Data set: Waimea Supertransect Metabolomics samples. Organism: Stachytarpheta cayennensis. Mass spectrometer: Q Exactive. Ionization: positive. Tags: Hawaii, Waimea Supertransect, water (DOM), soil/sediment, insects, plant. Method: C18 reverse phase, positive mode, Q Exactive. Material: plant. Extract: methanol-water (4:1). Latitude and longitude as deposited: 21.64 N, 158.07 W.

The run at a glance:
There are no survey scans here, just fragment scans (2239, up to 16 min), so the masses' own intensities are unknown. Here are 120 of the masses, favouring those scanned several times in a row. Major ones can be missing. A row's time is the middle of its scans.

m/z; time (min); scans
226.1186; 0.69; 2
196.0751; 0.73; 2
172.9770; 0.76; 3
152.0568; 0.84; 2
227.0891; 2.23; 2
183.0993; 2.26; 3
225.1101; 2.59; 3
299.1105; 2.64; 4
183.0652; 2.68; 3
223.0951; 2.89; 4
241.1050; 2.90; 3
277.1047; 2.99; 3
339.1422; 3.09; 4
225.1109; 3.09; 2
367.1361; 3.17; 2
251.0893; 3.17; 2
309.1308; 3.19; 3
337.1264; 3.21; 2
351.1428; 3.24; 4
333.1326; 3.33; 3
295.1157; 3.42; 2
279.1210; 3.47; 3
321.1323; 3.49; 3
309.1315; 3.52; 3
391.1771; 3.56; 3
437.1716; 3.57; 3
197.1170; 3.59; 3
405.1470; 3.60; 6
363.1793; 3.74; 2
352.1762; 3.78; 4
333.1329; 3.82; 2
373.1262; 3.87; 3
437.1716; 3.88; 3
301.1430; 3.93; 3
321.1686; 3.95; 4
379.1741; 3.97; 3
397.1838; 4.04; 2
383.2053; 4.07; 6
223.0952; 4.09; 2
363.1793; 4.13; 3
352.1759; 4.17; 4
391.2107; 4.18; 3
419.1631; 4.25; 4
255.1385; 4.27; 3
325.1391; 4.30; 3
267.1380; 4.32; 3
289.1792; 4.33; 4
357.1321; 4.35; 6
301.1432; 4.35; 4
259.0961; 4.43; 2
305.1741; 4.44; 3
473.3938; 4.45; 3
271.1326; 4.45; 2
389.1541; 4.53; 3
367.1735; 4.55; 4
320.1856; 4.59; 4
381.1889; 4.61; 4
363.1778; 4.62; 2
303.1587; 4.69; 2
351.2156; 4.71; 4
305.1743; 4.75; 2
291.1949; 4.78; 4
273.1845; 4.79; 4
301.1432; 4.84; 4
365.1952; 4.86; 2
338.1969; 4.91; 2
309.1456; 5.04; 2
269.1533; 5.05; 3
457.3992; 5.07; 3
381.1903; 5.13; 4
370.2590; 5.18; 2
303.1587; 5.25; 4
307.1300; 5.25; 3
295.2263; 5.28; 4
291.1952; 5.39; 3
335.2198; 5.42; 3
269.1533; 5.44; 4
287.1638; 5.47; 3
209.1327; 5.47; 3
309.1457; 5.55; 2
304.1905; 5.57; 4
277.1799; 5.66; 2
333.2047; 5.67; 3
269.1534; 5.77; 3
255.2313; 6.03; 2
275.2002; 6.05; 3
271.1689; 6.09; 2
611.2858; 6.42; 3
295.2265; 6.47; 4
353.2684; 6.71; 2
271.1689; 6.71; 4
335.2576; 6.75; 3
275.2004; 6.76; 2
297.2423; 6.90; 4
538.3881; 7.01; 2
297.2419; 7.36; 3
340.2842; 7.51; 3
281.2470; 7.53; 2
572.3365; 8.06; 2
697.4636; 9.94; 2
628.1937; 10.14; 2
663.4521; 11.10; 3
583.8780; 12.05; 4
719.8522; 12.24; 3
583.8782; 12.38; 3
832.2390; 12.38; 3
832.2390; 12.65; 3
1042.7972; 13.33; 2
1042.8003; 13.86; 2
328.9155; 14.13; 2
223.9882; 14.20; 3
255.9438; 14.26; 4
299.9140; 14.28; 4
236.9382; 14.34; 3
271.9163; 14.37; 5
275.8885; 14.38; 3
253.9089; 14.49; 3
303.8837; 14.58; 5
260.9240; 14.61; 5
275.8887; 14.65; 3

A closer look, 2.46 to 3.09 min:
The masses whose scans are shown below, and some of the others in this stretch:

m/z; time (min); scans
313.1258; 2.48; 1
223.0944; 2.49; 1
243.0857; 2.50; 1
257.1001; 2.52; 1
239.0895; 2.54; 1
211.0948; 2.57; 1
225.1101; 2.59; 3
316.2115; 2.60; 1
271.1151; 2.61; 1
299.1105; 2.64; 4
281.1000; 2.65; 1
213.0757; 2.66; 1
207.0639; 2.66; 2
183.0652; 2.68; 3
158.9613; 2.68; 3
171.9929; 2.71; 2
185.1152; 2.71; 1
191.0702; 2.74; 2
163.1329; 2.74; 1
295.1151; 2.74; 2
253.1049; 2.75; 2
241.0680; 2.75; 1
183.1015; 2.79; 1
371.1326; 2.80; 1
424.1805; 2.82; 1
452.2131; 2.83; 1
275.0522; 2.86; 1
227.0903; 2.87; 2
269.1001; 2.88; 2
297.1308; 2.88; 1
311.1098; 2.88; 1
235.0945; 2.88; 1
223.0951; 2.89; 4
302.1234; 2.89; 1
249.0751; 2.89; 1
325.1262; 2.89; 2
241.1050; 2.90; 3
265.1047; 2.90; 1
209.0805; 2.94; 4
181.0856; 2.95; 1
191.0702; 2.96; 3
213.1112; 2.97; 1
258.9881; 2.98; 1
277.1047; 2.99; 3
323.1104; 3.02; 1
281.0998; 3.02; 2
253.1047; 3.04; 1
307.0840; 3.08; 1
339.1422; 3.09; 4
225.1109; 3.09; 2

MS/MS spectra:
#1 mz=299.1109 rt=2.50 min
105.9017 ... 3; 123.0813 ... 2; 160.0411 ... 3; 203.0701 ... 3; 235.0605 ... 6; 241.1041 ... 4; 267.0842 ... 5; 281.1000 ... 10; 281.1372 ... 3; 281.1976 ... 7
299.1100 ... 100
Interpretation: Ion formula probably C12H20NaO7+.
Peak assignments: 123.0813 = C8H11O+; 203.0701 = C12H11O3+; 241.1041 = C10H18NaO5+; 267.0842 = C11H16NaO6+; 281.1000 = C12H18NaO6+; 299.1100 = C12H20NaO7+ precursor

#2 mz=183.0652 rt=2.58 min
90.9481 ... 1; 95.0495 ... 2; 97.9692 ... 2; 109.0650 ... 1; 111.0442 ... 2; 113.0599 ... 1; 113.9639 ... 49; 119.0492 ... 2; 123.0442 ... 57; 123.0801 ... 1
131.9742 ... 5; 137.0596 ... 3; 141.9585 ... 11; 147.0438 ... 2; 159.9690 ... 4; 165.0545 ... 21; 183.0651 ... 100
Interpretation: C9H11O4+; most likely C9H10O4 as [M+H]+. No structure assigned.
Structure candidates for C9H10O4 [M+H]+, most likely first: 13% Dihydrocaffeic acid, O=C(O)CCc1ccc(O)c(O)c1; 3% COC(=O)Cc1ccc(O)c(O)c1; 84% other
Peak assignments: 123.0442 = C7H7O2+; 137.0596 = C8H9O2+; 165.0545 = C9H9O3+; 183.0651 = C9H11O4+ precursor

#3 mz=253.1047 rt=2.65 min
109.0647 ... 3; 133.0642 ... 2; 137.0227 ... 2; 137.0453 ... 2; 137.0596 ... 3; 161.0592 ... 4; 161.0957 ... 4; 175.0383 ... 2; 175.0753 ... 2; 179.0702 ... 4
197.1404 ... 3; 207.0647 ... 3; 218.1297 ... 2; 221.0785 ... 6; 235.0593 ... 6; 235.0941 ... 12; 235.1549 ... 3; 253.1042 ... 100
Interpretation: Ion formula probably C11H18NaO5+.
Peak assignments: 109.0647 = C7H9O+; 133.0642 = C9H9O+; 137.0227 = C7H5O3+; 137.0453 = C4H9O5+; 137.0596 = C8H9O2+; 161.0592 = C10H9O2+; 161.0957 = C11H13O+; 175.0753 = C11H11O2+; 179.0702 = C10H11O3+; 221.0785 = C10H14NaO4+; 235.0941 = C11H16NaO4+; 253.1042 = C11H18NaO5+ precursor

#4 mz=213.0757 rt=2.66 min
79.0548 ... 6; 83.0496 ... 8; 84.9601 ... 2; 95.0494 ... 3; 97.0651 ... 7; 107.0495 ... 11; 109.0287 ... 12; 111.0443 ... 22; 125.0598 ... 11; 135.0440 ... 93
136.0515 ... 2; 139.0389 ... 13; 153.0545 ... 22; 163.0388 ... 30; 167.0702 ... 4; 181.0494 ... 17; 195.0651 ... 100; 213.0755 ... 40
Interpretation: Ion formula C10H13O5+; adduct and structure open.
Peak assignments: 79.0548 = C6H7+; 83.0496 = C5H7O+; 97.0651 = C6H9O+; 107.0495 = C7H7O+; 109.0287 = C6H5O2+; 111.0443 = C6H7O2+; 125.0598 = C7H9O2+; 135.0440 = C8H7O2+; 139.0389 = C7H7O3+; 153.0545 = C8H9O3+; 163.0388 = C9H7O3+; 167.0702 = C9H11O3+; 181.0494 = C9H9O4+; 195.0651 = C10H11O4+; 213.0755 = C10H13O5+ precursor

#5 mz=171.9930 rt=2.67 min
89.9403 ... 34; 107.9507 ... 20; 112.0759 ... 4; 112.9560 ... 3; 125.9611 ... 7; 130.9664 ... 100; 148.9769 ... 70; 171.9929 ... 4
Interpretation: Reads as inorganic or metal-containing ion.

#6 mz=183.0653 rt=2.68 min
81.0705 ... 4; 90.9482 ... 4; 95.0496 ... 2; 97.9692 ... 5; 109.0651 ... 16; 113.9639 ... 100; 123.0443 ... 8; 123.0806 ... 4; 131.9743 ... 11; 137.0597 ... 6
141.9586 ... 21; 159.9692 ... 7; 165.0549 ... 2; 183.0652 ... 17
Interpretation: C9H11O4+; most likely C9H10O4 as [M+H]+. No structure assigned. Some main peaks are unassigned, so the spectrum may be mixed.

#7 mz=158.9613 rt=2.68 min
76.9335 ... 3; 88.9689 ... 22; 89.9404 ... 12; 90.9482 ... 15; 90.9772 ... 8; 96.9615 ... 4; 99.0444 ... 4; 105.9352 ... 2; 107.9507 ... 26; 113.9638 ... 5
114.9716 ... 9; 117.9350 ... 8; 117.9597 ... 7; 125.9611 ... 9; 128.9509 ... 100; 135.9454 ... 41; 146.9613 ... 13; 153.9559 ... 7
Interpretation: Reads as salt cluster ion.

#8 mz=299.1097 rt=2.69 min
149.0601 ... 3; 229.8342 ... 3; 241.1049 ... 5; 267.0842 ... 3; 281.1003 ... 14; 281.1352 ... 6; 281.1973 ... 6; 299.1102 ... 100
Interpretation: C12H20NaO7+; most likely C12H20O7 as [M+Na]+. No structure assigned.
Peak assignments: 149.0601 = C9H9O2+; 241.1049 = C10H18NaO5+; 267.0842 = C11H16NaO6+; 281.1003 = C12H18NaO6+; 299.1102 = C12H20NaO7+ precursor

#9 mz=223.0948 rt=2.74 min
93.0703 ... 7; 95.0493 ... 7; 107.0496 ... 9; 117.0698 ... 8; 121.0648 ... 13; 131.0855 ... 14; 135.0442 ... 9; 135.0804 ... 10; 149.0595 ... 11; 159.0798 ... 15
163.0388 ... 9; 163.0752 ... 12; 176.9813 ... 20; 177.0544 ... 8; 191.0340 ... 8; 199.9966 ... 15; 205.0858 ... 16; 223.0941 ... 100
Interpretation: Mass differences fit H2O to 205.0858, C2H6O to 177.0544, C2H4O2 to 163.0752, CH2O2 + H2O to 159.0798. Fragments with one fitting formula: 131.0855 C10H11+, 117.0698 C9H9+, 93.0703 C7H9+.

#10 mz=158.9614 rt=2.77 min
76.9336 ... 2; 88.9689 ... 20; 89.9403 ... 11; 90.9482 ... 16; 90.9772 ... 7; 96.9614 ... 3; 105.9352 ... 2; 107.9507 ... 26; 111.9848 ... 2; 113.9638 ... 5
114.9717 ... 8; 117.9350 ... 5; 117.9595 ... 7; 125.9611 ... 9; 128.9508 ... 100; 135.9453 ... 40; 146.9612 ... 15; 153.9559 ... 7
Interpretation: Reads as salt cluster ion.

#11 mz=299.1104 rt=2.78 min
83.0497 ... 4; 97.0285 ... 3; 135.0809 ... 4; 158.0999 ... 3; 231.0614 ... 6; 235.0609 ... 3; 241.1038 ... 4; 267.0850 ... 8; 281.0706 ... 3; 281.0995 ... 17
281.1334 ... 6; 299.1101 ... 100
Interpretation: C12H20NaO7+; most likely C12H20O7 as [M+Na]+. No structure assigned.
Peak assignments: 83.0497 = C5H7O+; 97.0285 = C5H5O2+; 135.0809 = C9H11O+; 241.1038 = C10H18NaO5+; 267.0850 = C11H16NaO6+; 281.0995 = C12H18NaO6+; 299.1101 = C12H20NaO7+ precursor

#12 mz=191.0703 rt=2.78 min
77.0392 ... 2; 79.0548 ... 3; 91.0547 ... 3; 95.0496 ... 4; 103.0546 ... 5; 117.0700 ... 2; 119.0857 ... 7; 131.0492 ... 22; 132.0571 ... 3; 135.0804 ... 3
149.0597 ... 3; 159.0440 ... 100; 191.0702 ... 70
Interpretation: Level 3: related to the [M+H-H2O]+ ion of Sinapyl alcohol, COc1cc(C=CCO)cc(OC)c1O, with -H2 (-2.0157 Da). Ion formula C11H11O3+. Treat the relationship as a lead only.
Peak assignments: 77.0392 = C6H5+; 79.0548 = C6H7+; 91.0547 = C7H7+; 95.0496 = C6H7O+; 103.0546 = C8H7+; 117.0700 = C9H9+; 119.0857 = C9H11+; 131.0492 = C9H7O+; 135.0804 = C9H11O+; 149.0597 = C9H9O2+; 159.0440 = C10H7O2+; 191.0702 = C11H11O3+ precursor

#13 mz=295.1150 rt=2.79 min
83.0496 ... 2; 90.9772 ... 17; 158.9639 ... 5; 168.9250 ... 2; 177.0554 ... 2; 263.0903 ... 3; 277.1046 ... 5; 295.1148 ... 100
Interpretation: Ion formula probably C11H15N6O4+. This scan alone may not settle the call.

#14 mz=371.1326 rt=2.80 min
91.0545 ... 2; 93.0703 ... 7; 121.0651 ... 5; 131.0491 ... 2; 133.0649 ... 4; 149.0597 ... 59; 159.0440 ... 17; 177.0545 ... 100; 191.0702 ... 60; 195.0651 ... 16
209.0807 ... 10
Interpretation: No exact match. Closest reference: Dehydrologanin, COC(=O)C1=COC(OC2OC(CO)C(O)C(O)C2O)C2C(C)C(=O)CC12 ([M+H]+ 389.1442), shifted by -18.0106 (-H2O). Ion formula C17H23O9+. Suggests water lost: an anhydro form, or an in-source dehydration ion of the same compound. The formula is firmer than the structure.
Peak assignments: 91.0545 = C7H7+; 121.0651 = C8H9O+; 131.0491 = C9H7O+; 133.0649 = C9H9O+; 149.0597 = C9H9O2+; 159.0440 = C10H7O2+; 177.0545 = C10H9O3+; 191.0702 = C11H11O3+; 195.0651 = C10H11O4+; 209.0807 = C11H13O4+

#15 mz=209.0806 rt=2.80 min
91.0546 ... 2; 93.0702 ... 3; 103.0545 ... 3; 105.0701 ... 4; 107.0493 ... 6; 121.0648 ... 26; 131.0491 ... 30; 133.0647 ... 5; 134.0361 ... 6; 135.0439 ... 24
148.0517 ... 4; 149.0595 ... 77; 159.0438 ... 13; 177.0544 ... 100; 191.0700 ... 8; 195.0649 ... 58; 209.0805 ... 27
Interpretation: Ion formula C11H13O4+; adduct and structure open. May be an in-source fragment.
Peak assignments: 105.0701 = C8H9+; 107.0493 = C7H7O+; 121.0648 = C8H9O+; 131.0491 = C9H7O+; 133.0647 = C9H9O+; 135.0439 = C8H7O2+; 149.0595 = C9H9O2+; 159.0438 = C10H7O2+; 177.0544 = C10H9O3+; 191.0700 = C11H11O3+; 195.0649 = C10H11O4+; 209.0805 = C11H13O4+ precursor

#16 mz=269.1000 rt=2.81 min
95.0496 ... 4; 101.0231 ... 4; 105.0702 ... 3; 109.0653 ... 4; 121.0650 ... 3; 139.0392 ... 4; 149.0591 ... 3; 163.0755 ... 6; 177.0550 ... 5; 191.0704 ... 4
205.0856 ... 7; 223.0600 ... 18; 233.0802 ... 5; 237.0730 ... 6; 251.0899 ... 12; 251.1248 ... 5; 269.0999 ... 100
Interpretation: Mass differences fit H2O to 251.0899, 2 H2O to 233.0802, CH2O2 + H2O to 205.0856. Fragments with one fitting formula: 109.0653 C7H9O+, 105.0702 C8H9+, 101.0231 C4H5O3+, 95.0496 C6H7O+.

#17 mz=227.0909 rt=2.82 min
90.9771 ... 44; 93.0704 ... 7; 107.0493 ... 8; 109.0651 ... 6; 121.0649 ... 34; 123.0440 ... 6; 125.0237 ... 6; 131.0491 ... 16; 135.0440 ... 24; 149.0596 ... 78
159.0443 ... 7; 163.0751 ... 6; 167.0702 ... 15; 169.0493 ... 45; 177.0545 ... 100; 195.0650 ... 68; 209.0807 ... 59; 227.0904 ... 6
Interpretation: C11H15O5+; most likely C11H14O5 as [M+H]+. No structure assigned. Class: Prenol lipids.
Peak assignments: 93.0704 = C7H9+; 107.0493 = C7H7O+; 109.0651 = C7H9O+; 121.0649 = C8H9O+; 123.0440 = C7H7O2+; 125.0237 = C6H5O3+; 131.0491 = C9H7O+; 135.0440 = C8H7O2+; 149.0596 = C9H9O2+; 159.0443 = C10H7O2+; 163.0751 = C10H11O2+; 167.0702 = C9H11O3+; 169.0493 = C8H9O4+; 177.0545 = C10H9O3+; 195.0650 = C10H11O4+; 209.0807 = C11H13O4+; 227.0904 = C11H15O5+ precursor

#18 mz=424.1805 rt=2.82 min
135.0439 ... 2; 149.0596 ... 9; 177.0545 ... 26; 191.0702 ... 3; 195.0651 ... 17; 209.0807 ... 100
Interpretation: C17H30NO11+; most likely C17H26O11 as [M+NH4]+. No structure assigned. Class: Prenol lipids.
Structure candidates for C17H26O11 [M+NH4]+, most likely first: 29% Ipolamiide, COC(=O)C1=COC(OC2OC(CO)C(O)C(O)C2O)C2C(C)(O)CCC12O; 6% 5,9-epi-penstemoside, COC(=O)C1=COC(OC2OC(CO)C(O)C(O)C2O)C2C(C)CC(O)C12O; 6% Shanzhiside methyl ester, COC(=O)C1=COC(OC2OC(CO)C(O)C(O)C2O)C2C1C(O)CC2(C)O; 59% other
Peak assignments: 149.0596 = C9H9O2+; 177.0545 = C10H9O3+; 195.0651 = C10H11O4+; 209.0807 = C11H13O4+

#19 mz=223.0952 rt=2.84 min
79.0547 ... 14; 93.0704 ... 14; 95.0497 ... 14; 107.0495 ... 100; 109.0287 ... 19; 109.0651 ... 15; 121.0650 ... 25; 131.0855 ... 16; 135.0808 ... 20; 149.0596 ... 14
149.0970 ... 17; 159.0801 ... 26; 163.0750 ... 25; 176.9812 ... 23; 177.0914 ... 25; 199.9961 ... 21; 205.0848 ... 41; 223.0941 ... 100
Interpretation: Mass differences fit H2O to 205.0848, CH2O2 to 177.0914, C2H4O2 to 163.0750, CH2O2 + H2O to 159.0801. Fragments with one fitting formula: 135.0808 C9H11O+, 131.0855 C10H11+, 109.0651 C7H9O+, 109.0287 C6H5O2+, 107.0495 C7H7O+, 95.0497 C6H7O+, 93.0704 C7H9+, 79.0547 C6H7+.

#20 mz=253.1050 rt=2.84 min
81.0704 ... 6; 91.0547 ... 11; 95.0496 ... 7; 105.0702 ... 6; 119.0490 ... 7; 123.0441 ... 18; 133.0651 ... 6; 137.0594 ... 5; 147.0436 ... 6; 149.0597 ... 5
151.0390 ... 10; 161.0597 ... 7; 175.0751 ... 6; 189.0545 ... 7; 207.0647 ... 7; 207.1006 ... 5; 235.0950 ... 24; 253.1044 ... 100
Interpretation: Mass differences fit H2O to 235.0950, CH2O2 to 207.1006, C2H6O to 207.0647. Fragments with one fitting formula: 95.0496 C6H7O+, 91.0547 C7H7+, 81.0704 C6H9+. Candidate ion formulas, none certain: C7H18N4O4P+ 0.49.

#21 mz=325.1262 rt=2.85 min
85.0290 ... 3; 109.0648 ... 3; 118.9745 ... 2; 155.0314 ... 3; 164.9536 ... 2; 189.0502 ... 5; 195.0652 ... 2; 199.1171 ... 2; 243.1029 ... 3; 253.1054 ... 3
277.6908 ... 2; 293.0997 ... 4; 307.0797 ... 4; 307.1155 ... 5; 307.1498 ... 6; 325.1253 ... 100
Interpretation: Ion formula probably C14H22NaO7+. This scan alone may not settle the call.
Peak assignments: 85.0290 = C4H5O2+; 109.0648 = C7H9O+; 118.9745 = C4NaO3+; 155.0314 = C5H8NaO4+; 195.0652 = C10H11O4+; 253.1054 = C11H18NaO5+; 293.0997 = C13H18NaO6+; 307.1155 = C14H20NaO6+; 325.1253 = C14H22NaO7+ precursor

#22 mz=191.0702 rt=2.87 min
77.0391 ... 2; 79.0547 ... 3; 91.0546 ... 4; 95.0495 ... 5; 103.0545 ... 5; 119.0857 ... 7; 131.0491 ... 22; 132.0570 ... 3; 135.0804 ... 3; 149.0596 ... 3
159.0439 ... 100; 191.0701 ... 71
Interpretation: Level 3: related to the [M+H-H2O]+ ion of Sinapyl alcohol, COc1cc(C=CCO)cc(OC)c1O, with -H2 (-2.0157 Da). Ion formula C11H11O3+. The formula is firmer than the structure.
Peak assignments: 77.0391 = C6H5+; 79.0547 = C6H7+; 91.0546 = C7H7+; 95.0495 = C6H7O+; 103.0545 = C8H7+; 119.0857 = C9H11+; 131.0491 = C9H7O+; 135.0804 = C9H11O+; 149.0596 = C9H9O2+; 159.0439 = C10H7O2+; 191.0701 = C11H11O3+ precursor

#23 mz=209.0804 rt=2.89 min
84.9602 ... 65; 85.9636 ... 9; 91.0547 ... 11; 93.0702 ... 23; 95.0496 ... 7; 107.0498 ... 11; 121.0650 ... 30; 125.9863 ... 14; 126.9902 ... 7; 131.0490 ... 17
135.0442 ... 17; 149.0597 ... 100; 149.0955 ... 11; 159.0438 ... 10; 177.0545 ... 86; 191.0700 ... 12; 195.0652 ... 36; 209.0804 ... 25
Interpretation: Ion formula C11H13O4+; adduct and structure open.
Peak assignments: 91.0547 = C7H7+; 93.0702 = C7H9+; 95.0496 = C6H7O+; 107.0498 = C7H7O+; 121.0650 = C8H9O+; 131.0490 = C9H7O+; 135.0442 = C8H7O2+; 149.0597 = C9H9O2+; 159.0438 = C10H7O2+; 177.0545 = C10H9O3+; 191.0700 = C11H11O3+; 195.0652 = C10H11O4+; 209.0804 = C11H13O4+ precursor

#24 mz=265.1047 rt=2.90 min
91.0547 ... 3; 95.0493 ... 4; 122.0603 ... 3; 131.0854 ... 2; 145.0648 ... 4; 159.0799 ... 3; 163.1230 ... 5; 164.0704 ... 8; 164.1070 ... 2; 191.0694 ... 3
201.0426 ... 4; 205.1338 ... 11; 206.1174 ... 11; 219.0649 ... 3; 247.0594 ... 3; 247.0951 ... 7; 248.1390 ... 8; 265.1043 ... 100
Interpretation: Mass differences fit H2O to 247.0951. Fragments with one fitting formula: 91.0547 C7H7+.

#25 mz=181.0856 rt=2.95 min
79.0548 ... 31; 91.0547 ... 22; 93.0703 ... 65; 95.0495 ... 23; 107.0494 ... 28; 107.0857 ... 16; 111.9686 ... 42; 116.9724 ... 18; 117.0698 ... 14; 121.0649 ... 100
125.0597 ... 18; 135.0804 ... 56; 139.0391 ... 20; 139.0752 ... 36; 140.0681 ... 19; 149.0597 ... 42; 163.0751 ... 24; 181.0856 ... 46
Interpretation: Ion formula C10H13O3+; adduct and structure open.
Peak assignments: 79.0548 = C6H7+; 91.0547 = C7H7+; 93.0703 = C7H9+; 95.0495 = C6H7O+; 107.0494 = C7H7O+; 107.0857 = C8H11+; 117.0698 = C9H9+; 121.0649 = C8H9O+; 125.0597 = C7H9O2+; 135.0804 = C9H11O+; 139.0391 = C7H7O3+; 139.0752 = C8H11O2+; 149.0597 = C9H9O2+; 163.0751 = C10H11O2+; 181.0856 = C10H13O3+ precursor

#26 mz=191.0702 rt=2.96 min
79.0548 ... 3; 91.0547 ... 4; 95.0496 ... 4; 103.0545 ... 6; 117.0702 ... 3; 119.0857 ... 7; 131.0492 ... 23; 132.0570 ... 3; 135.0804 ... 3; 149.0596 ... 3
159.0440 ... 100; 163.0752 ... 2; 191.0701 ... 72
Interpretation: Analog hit: Sinapyl alcohol | COc1cc(C=CCO)cc(OC)c1O | [M+H-H2O]+ | delta -2.0157 | -H2. Ion formula C11H11O3+. Treat the relationship as a lead only.
Peak assignments: 79.0548 = C6H7+; 91.0547 = C7H7+; 95.0496 = C6H7O+; 103.0545 = C8H7+; 117.0702 = C9H9+; 119.0857 = C9H11+; 131.0492 = C9H7O+; 135.0804 = C9H11O+; 149.0596 = C9H9O2+; 159.0440 = C10H7O2+; 163.0752 = C10H11O2+; 191.0701 = C11H11O3+ precursor

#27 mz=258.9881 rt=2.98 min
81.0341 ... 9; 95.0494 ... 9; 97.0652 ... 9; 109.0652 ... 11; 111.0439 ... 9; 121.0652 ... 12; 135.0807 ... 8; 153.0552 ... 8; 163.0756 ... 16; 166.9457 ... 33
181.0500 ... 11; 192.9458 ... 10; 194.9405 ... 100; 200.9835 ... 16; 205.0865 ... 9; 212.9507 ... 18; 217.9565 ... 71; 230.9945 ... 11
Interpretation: Mass differences fit CO to 230.9945.

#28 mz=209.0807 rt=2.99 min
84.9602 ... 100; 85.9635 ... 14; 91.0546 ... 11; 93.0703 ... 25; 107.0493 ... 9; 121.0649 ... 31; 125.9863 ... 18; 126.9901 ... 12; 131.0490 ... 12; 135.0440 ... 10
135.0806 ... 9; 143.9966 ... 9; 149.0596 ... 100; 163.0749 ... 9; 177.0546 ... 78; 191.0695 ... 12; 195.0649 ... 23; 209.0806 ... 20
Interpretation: Ion formula C11H13O4+; adduct and structure open.
Peak assignments: 91.0546 = C7H7+; 93.0703 = C7H9+; 107.0493 = C7H7O+; 121.0649 = C8H9O+; 131.0490 = C9H7O+; 135.0440 = C8H7O2+; 135.0806 = C9H11O+; 149.0596 = C9H9O2+; 163.0749 = C10H11O2+; 177.0546 = C10H9O3+; 191.0695 = C11H11O3+; 195.0649 = C10H11O4+; 209.0806 = C11H13O4+ precursor

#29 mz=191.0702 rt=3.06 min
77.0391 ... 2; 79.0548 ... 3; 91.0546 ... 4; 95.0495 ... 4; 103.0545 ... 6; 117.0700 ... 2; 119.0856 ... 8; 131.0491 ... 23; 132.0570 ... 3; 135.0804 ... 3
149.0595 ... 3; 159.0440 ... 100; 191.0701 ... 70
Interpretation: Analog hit: Sinapyl alcohol | COc1cc(C=CCO)cc(OC)c1O | [M+H-H2O]+ | delta -2.0157 | -H2. That gives C11H11O3+. The link is tentative.
Peak assignments: 77.0391 = C6H5+; 79.0548 = C6H7+; 91.0546 = C7H7+; 95.0495 = C6H7O+; 103.0545 = C8H7+; 117.0700 = C9H9+; 119.0856 = C9H11+; 131.0491 = C9H7O+; 135.0804 = C9H11O+; 149.0595 = C9H9O2+; 159.0440 = C10H7O2+; 191.0701 = C11H11O3+ precursor

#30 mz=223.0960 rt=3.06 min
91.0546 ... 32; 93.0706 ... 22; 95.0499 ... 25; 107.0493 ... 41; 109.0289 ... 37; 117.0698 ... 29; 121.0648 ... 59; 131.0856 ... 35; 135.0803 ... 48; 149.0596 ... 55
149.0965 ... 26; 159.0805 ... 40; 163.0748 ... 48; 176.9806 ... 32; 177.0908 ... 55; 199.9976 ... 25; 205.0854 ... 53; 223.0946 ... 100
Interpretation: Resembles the [M+H]+ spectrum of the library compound (CC(C(=O)O)=C1CCC2(C)CCC(=O)C(C)C2C1=O, m/z 265.1434); the precursor differs by -C3H6. Likely C12H14O4, observed as [M+H]+. The formula is firmer than the structure.
Peak assignments: 91.0546 = C7H7+; 93.0706 = C7H9+; 95.0499 = C6H7O+; 107.0493 = C7H7O+; 109.0289 = C6H5O2+; 117.0698 = C9H9+; 121.0648 = C8H9O+; 131.0856 = C10H11+; 135.0803 = C9H11O+; 149.0596 = C9H9O2+; 149.0965 = C10H13O+; 159.0805 = C11H11O+; 163.0748 = C10H11O2+; 177.0908 = C11H13O2+; 205.0854 = C12H13O3+; 223.0946 = C12H15O4+ precursor

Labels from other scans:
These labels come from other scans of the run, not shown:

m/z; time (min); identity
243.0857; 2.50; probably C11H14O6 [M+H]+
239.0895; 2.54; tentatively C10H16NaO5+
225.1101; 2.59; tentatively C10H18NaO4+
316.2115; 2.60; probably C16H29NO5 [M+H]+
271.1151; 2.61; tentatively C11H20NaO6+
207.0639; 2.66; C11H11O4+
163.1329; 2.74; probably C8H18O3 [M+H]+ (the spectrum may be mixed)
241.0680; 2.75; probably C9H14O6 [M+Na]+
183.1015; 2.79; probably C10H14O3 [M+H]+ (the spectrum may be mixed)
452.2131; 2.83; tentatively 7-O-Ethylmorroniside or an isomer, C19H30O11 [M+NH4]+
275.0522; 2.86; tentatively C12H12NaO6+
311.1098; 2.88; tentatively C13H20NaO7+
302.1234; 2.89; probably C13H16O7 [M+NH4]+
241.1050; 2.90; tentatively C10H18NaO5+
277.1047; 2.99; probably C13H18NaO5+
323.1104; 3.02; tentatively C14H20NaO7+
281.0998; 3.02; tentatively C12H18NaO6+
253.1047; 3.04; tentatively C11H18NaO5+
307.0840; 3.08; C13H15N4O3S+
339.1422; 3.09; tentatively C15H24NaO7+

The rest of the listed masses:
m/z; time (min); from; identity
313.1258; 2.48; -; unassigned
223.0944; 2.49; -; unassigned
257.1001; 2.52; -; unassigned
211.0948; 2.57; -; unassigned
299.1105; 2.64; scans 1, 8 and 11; probably C12H20O7 [M+Na]+
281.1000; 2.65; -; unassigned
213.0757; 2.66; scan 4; C10H13O5+
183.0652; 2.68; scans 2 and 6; probably C9H10O4 [M+H]+
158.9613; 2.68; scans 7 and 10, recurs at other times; probably a salt cluster ion (perhaps background, or a peak's tail)
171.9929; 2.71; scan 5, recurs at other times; probably an inorganic or metal-containing ion (perhaps background, or a peak's tail)
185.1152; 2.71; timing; probably [M+Na]+ of the molecule that gives 163.1329 (C8H18O3)
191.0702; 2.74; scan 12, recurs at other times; C11H11O3+ (perhaps background, or a peak's tail)
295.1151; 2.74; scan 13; tentatively C11H15N6O4+
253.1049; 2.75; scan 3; tentatively C11H18NaO5+
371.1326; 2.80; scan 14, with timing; probably [M+H-2H2O]+ of the molecule that gives 424.1805 (C17H26O11)
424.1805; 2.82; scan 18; probably C17H26O11 [M+NH4]+
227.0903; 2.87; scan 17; probably C11H14O5 [M+H]+
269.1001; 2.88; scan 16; unassigned
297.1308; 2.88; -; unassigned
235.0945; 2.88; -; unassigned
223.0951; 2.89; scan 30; probably C12H14O4 [M+H]+
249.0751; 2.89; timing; probably [M+H-2H2O]+ of the molecule that gives 302.1234 (C13H16O7)
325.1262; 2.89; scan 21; tentatively C14H22NaO7+
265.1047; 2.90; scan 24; unassigned
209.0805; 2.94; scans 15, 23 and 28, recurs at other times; C11H13O4+ (perhaps background, or a peak's tail)
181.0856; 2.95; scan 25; C10H13O3+
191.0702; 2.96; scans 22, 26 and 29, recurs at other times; C11H11O3+ (perhaps background, or a peak's tail)
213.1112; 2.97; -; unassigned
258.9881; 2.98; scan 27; unassigned
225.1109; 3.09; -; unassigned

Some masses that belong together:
- At 2.74 min, 2 masses probably come from one molecule, C8H18O3: 163.1329 [M+H]+ and 185.1152 [M+Na]+.
- At 2.82 min, 2 masses probably come from one molecule, C17H26O11: 424.1805 [M+NH4]+ and 371.1326 [M+H-2H2O]+.
- At 2.89 min, 2 masses probably come from one molecule, C13H16O7: 302.1234 [M+NH4]+ and 249.0751 [M+H-2H2O]+.